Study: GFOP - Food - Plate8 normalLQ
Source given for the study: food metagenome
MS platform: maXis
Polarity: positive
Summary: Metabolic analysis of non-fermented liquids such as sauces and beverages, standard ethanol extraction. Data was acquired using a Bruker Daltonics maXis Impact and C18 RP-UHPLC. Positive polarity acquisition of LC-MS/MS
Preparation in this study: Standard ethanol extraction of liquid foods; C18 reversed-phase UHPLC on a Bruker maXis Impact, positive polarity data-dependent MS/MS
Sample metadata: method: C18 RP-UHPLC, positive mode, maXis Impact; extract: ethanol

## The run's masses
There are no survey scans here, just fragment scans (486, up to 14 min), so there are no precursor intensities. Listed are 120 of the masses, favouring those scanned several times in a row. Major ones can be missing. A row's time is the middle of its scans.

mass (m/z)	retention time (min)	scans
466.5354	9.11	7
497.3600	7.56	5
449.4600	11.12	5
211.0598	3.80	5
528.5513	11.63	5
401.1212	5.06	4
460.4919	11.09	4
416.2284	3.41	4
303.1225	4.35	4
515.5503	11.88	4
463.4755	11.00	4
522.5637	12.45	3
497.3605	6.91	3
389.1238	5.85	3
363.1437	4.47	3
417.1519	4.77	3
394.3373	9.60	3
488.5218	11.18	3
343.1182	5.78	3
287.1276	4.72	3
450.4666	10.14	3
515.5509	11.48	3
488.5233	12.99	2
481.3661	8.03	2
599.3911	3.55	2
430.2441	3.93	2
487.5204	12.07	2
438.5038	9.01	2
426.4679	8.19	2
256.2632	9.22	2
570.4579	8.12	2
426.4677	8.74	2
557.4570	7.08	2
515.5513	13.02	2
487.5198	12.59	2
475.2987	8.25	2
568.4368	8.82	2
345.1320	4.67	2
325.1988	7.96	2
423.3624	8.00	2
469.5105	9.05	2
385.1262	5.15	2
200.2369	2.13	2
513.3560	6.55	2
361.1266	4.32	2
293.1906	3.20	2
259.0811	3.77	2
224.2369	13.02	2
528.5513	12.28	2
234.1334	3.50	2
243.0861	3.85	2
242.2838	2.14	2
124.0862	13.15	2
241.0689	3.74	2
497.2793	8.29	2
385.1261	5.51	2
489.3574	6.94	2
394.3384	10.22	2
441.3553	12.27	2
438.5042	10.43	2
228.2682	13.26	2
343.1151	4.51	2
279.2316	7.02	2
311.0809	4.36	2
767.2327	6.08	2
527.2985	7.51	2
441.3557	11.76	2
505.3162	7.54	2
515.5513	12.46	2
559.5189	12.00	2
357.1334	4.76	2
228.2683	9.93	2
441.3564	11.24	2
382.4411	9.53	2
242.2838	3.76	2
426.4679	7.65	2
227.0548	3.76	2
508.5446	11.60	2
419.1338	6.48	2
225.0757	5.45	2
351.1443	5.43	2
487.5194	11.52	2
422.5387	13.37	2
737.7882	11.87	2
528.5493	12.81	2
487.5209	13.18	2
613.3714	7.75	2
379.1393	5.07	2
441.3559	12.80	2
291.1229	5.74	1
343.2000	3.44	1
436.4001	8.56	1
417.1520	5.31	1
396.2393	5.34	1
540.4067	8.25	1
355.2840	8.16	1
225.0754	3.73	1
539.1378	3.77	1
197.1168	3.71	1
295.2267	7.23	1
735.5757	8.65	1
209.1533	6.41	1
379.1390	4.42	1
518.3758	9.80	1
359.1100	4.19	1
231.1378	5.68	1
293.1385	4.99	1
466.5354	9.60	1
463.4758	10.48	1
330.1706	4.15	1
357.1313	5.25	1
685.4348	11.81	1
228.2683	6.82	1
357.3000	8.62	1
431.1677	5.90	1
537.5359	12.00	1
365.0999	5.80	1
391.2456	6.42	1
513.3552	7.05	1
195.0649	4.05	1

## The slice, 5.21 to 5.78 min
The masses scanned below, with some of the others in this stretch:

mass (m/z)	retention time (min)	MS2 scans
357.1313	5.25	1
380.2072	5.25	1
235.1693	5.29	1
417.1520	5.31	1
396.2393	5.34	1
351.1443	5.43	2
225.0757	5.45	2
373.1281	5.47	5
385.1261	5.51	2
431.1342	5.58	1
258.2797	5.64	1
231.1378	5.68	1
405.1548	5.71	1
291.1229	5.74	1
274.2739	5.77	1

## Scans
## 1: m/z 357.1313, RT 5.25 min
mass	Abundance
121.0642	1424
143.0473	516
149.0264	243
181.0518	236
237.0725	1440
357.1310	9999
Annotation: Ion C18H22NaO6+, likely [M+Na]+ of C18H22O6; structure open.
Fragment ions: 121.0642 = C8H9O+ | 237.0725 = C10H14NaO5+ | 357.1310 = C18H22NaO6+ (precursor)

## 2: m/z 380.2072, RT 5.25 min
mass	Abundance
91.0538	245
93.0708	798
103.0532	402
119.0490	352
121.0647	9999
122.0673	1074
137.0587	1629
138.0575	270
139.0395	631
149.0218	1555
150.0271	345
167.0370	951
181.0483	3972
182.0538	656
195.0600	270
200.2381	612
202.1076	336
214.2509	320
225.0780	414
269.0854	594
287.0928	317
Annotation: Tentative composition C20H30NO6+.
Fragment ions: 103.0532 = C8H7+ | 121.0647 = C8H9O+ | 137.0587 = C8H9O2+ | 149.0218 = C8H5O3+ | 181.0483 = C9H9O4+

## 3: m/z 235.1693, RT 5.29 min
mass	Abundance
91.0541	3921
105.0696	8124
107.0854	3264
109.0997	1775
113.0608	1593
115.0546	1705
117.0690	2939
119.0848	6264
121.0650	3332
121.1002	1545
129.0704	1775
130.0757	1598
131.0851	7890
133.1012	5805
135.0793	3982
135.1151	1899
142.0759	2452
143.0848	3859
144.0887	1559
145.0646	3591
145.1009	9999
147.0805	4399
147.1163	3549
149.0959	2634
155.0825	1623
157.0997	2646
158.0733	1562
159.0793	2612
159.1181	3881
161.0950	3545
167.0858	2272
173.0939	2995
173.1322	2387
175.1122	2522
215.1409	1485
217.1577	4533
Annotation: Composition C15H23O2+; not identified further.
Fragment ions: 91.0541 = C7H7+ | 105.0696 = C8H9+ | 107.0854 = C8H11+ | 115.0546 = C9H7+ | 117.0690 = C9H9+ | 119.0848 = C9H11+ | 121.0650 = C8H9O+ | 121.1002 = C9H13+ | 131.0851 = C10H11+ | 133.1012 = C10H13+ | 135.0793 = C9H11O+ | 145.1009 = C11H13+ (loss of C4H10O2) | 147.0805 = C10H11O+ (loss of C5H12O) | 147.1163 = C11H15+ (loss of C4H8O2) | 149.0959 = C10H13O+ (loss of C5H10O) | 157.0997 = C12H13+ | 161.0950 = C11H13O+ (loss of C4H10O) | 173.1322 = C13H17+ (loss of C2H6O2) | 217.1577 = C15H21O+ (loss of H2O)

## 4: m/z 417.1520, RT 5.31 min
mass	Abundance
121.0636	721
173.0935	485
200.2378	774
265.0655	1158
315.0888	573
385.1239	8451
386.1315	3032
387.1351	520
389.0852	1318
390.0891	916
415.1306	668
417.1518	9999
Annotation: Tentative composition C20H26NaO8+.
Fragment ions: 121.0636 = C8H9O+ | 173.0935 = C10H14NaO+ | 385.1239 = C19H22NaO7+ (loss of CH4O) | 386.1315 = C19H23NaO7+• | 417.1518 = C20H26NaO8+ (precursor)

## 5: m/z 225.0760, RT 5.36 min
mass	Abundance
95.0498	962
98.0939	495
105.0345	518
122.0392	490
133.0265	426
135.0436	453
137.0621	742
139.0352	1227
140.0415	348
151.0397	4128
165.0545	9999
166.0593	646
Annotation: Tentative composition C11H13O5+. This spectrum alone may not be enough to confirm it.
Fragment ions: 135.0436 = C8H7O2+ (loss of C3H6O3) | 165.0545 = C9H9O3+ (loss of C2H4O2)
Structure candidates for C11H14O6 [M+H-H2O]+, most likely first: 0.11 Elenolic acid, COC(=O)C1=COC(C)C(C=O)C1CC(=O)O | 0.89 none of these

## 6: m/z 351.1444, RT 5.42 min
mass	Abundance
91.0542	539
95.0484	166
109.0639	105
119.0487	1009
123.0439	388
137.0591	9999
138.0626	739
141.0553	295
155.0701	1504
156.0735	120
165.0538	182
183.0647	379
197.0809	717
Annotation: Ion C18H23O7+, likely [M+H]+ of C18H22O7; structure open. Class: Phenols.
Fragment ions: 91.0542 = C7H7+ | 119.0487 = C8H7O+ | 137.0591 = C8H9O2+ | 155.0701 = C8H11O3+ | 197.0809 = C10H13O4+

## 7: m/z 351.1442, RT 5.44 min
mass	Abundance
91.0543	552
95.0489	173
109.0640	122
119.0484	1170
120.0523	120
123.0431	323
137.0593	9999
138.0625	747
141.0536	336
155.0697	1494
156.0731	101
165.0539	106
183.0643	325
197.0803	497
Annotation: Ion C18H23O7+, likely [M+H]+ of C18H22O7; structure open.
Fragment ions: 91.0543 = C7H7+ | 119.0484 = C8H7O+ | 137.0593 = C8H9O2+ | 155.0697 = C8H11O3+ | 197.0803 = C10H13O4+

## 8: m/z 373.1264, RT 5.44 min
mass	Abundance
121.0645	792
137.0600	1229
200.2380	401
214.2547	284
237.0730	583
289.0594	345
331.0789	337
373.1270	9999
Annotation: Losses from the precursor: C3H6 to 331.0789. Small ions: 121.0645 C8H9O+.

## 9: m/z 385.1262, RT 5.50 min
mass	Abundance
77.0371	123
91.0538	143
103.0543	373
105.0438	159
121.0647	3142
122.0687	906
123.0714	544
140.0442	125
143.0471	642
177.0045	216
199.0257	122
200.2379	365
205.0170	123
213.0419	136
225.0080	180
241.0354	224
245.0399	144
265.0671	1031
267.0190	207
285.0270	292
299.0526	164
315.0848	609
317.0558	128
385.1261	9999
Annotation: Ion C19H22NaO7+, likely [M+Na]+ of C19H22O7; structure open. A better scan would help confirm this.
Fragment ions: 91.0538 = C7H7+ | 103.0543 = C8H7+ | 121.0647 = C8H9O+ | 143.0471 = C8H8NaO+ | 245.0399 = C11H10NaO5+ | 265.0671 = C11H14NaO6+ | 315.0848 = C17H15O6+ | 385.1261 = C19H22NaO7+ (precursor)
Structure candidates for C19H22O7 [M+Na]+, most likely first: 0.17 COC(=O)C1=COC(C)C(C=O)C1CC(=O)OCCc1ccc(O)cc1 | 0.11 Ligstroside-aglycone, CC=C1C(O)OC=C(C(=O)OC)C1CC(=O)OCCc1ccc(O)cc1 | 0.03 CC=C(C=O)C(CC(=O)OCCc1ccc(O)cc1)C(=CO)C(=O)OC (in silico) | 0.69 none of these

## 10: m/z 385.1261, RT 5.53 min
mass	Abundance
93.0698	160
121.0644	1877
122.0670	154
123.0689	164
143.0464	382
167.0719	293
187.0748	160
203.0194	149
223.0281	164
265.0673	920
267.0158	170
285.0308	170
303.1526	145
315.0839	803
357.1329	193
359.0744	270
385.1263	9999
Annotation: Ion C19H22NaO7+, likely [M+Na]+ of C19H22O7; structure open.
Fragment ions: 93.0698 = C7H9+ | 121.0644 = C8H9O+ | 143.0464 = C8H8NaO+ | 187.0748 = C12H11O2+ | 265.0673 = C11H14NaO6+ | 385.1263 = C19H22NaO7+ (precursor)
Structure candidates for C19H22O7 [M+Na]+, most likely first: 0.19 COC(=O)C1=COC(C)C(C=O)C1CC(=O)OCCc1ccc(O)cc1 | 0.12 Ligstroside-aglycone, CC=C1C(O)OC=C(C(=O)OC)C1CC(=O)OCCc1ccc(O)cc1 | 0.03 CC=C(C=O)C(CC(=O)OCCc1ccc(O)cc1)C(=CO)C(=O)OC (in silico) | 0.66 none of these

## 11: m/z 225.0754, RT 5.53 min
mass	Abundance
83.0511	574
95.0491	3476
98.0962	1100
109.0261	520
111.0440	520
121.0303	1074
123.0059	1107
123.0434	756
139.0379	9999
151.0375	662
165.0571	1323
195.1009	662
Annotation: Tentative composition C11H13O5+. This spectrum alone may not be enough to confirm it.
Fragment ions: 95.0491 = C6H7O+ | 111.0440 = C6H7O2+ | 123.0434 = C7H7O2+ | 139.0379 = C7H7O3+ (loss of C4H6O2) | 151.0375 = C8H7O3+ (loss of C3H6O2)
Structure candidates for C11H14O6 [M+H-H2O]+, most likely first: 0.32 Elenolic acid, COC(=O)C1=COC(C)C(C=O)C1CC(=O)O | 0.68 none of these

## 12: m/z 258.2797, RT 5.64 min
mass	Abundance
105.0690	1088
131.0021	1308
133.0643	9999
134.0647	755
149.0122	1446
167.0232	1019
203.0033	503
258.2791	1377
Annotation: Formula candidates: C16H36NO+ 0.54.

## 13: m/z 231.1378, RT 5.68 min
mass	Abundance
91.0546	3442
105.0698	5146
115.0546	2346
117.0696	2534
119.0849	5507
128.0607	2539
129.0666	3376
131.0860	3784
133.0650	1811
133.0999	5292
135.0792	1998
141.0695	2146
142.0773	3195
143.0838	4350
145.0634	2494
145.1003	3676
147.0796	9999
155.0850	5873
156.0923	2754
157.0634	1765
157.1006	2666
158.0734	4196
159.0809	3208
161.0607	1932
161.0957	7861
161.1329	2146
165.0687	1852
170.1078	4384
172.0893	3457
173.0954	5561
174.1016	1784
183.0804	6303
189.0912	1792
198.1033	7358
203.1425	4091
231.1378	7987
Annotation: Composition C15H19O2+; not identified further.
Fragment ions: 91.0546 = C7H7+ | 105.0698 = C8H9+ | 115.0546 = C9H7+ | 117.0696 = C9H9+ | 119.0849 = C9H11+ | 128.0607 = C10H8+• | 131.0860 = C10H11+ | 133.0650 = C9H9O+ (loss of C6H10O) | 133.0999 = C10H13+ (loss of C5H6O2) | 135.0792 = C9H11O+ (loss of C6H8O) | 141.0695 = C11H9+ (loss of C4H10O2) | 142.0773 = C11H10+• | 145.0634 = C10H9O+ (loss of C5H10O) | 145.1003 = C11H13+ (loss of C4H6O2) | 147.0796 = C10H11O+ (loss of C5H8O) | 155.0850 = C12H11+ (loss of C3H8O2) | 156.0923 = C12H12+• | 157.0634 = C11H9O+ (loss of C4H10O) | 157.1006 = C12H13+ (loss of C3H6O2) | 161.0957 = C11H13O+ (loss of C4H6O) | 165.0687 = C13H9+ | 170.1078 = C13H14+• | 173.0954 = C12H13O+ (loss of C3H6O) | 183.0804 = C13H11O+ | 189.0912 = C12H13O2+ (loss of C3H6) | 198.1033 = C14H14O+• | 203.1425 = C14H19O+ (loss of CO) | 231.1378 = C15H19O2+ (precursor)

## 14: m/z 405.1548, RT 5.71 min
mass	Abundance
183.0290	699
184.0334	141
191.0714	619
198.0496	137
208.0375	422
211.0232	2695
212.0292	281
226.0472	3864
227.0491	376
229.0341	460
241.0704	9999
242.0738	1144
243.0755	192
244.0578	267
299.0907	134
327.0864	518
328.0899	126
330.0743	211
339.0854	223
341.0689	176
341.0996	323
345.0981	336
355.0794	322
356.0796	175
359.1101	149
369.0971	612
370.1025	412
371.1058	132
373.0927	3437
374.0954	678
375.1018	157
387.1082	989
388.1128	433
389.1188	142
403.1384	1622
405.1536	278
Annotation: Ion C21H25O8+, likely [M+H]+ of C21H24O8; structure open.
Fragment ions: 183.0290 = C8H7O5+ | 211.0232 = C9H7O6+ | 226.0472 = C10H10O6+• | 229.0341 = C9H9O7+ | 241.0704 = C11H13O6+ | 327.0864 = C18H15O6+ | 405.1536 = C21H25O8+ (precursor)
Structure candidates for C21H24O8 [M+H]+, most likely first: 0.23 Citromitin, COc1ccc(C2CC(=O)c3c(OC)c(OC)c(OC)c(OC)c3O2)cc1OC | 0.05 COc1c(C)cc(C2CC(=O)c3c(OC)c(OC)c(OC)c(OC)c3O2)cc1O | 0.05 COc1ccc(C=CC(=O)c2c(O)c(OC)c(OC)c(OC)c2OC)cc1OC | 0.67 none of these

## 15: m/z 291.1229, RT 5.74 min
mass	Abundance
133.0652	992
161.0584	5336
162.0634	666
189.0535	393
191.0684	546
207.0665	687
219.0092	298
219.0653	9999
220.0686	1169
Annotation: Ion C16H19O5+, likely [M+H]+ of C16H18O5; structure open. Class: Coumarins and derivatives.
Fragment ions: 133.0652 = C9H9O+ | 161.0584 = C10H9O2+ | 219.0653 = C12H11O4+ (loss of C4H8O)
Structure candidates, most likely first: 0.20 Isosibiricin, COc1cc(OC)c2ccc(=O)oc2c1CC(=O)C(C)C as [M+H]+ | 0.04 Sibiricin, COc1cc(OC)c2ccc(=O)oc2c1CC1OC1(C)C as [M+H]+ | 0.03 Isomexoticin, COc1cc(OC)c2ccc(=O)oc2c1CC(O)C(C)(C)O as [M+H-H2O]+ | 0.73 none of these

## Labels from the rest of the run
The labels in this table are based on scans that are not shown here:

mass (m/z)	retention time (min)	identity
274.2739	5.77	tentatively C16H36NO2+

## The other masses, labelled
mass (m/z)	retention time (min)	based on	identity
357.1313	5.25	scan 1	probably C18H22O6 [M+Na]+
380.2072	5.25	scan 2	tentatively C20H30NO6+
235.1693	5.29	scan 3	C15H23O2+
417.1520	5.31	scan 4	tentatively C20H26NaO8+
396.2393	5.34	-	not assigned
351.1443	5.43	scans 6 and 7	probably C18H22O7 [M+H]+
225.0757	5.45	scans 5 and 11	tentatively C11H13O5+
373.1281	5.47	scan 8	not assigned
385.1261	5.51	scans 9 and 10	probably C19H22O7 [M+Na]+
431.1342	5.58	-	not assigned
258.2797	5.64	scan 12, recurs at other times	not assigned (perhaps background, or a peak's tail)
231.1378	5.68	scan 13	C15H19O2+
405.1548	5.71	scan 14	probably C21H24O8 [M+H]+
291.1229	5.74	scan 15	probably C16H18O5 [M+H]+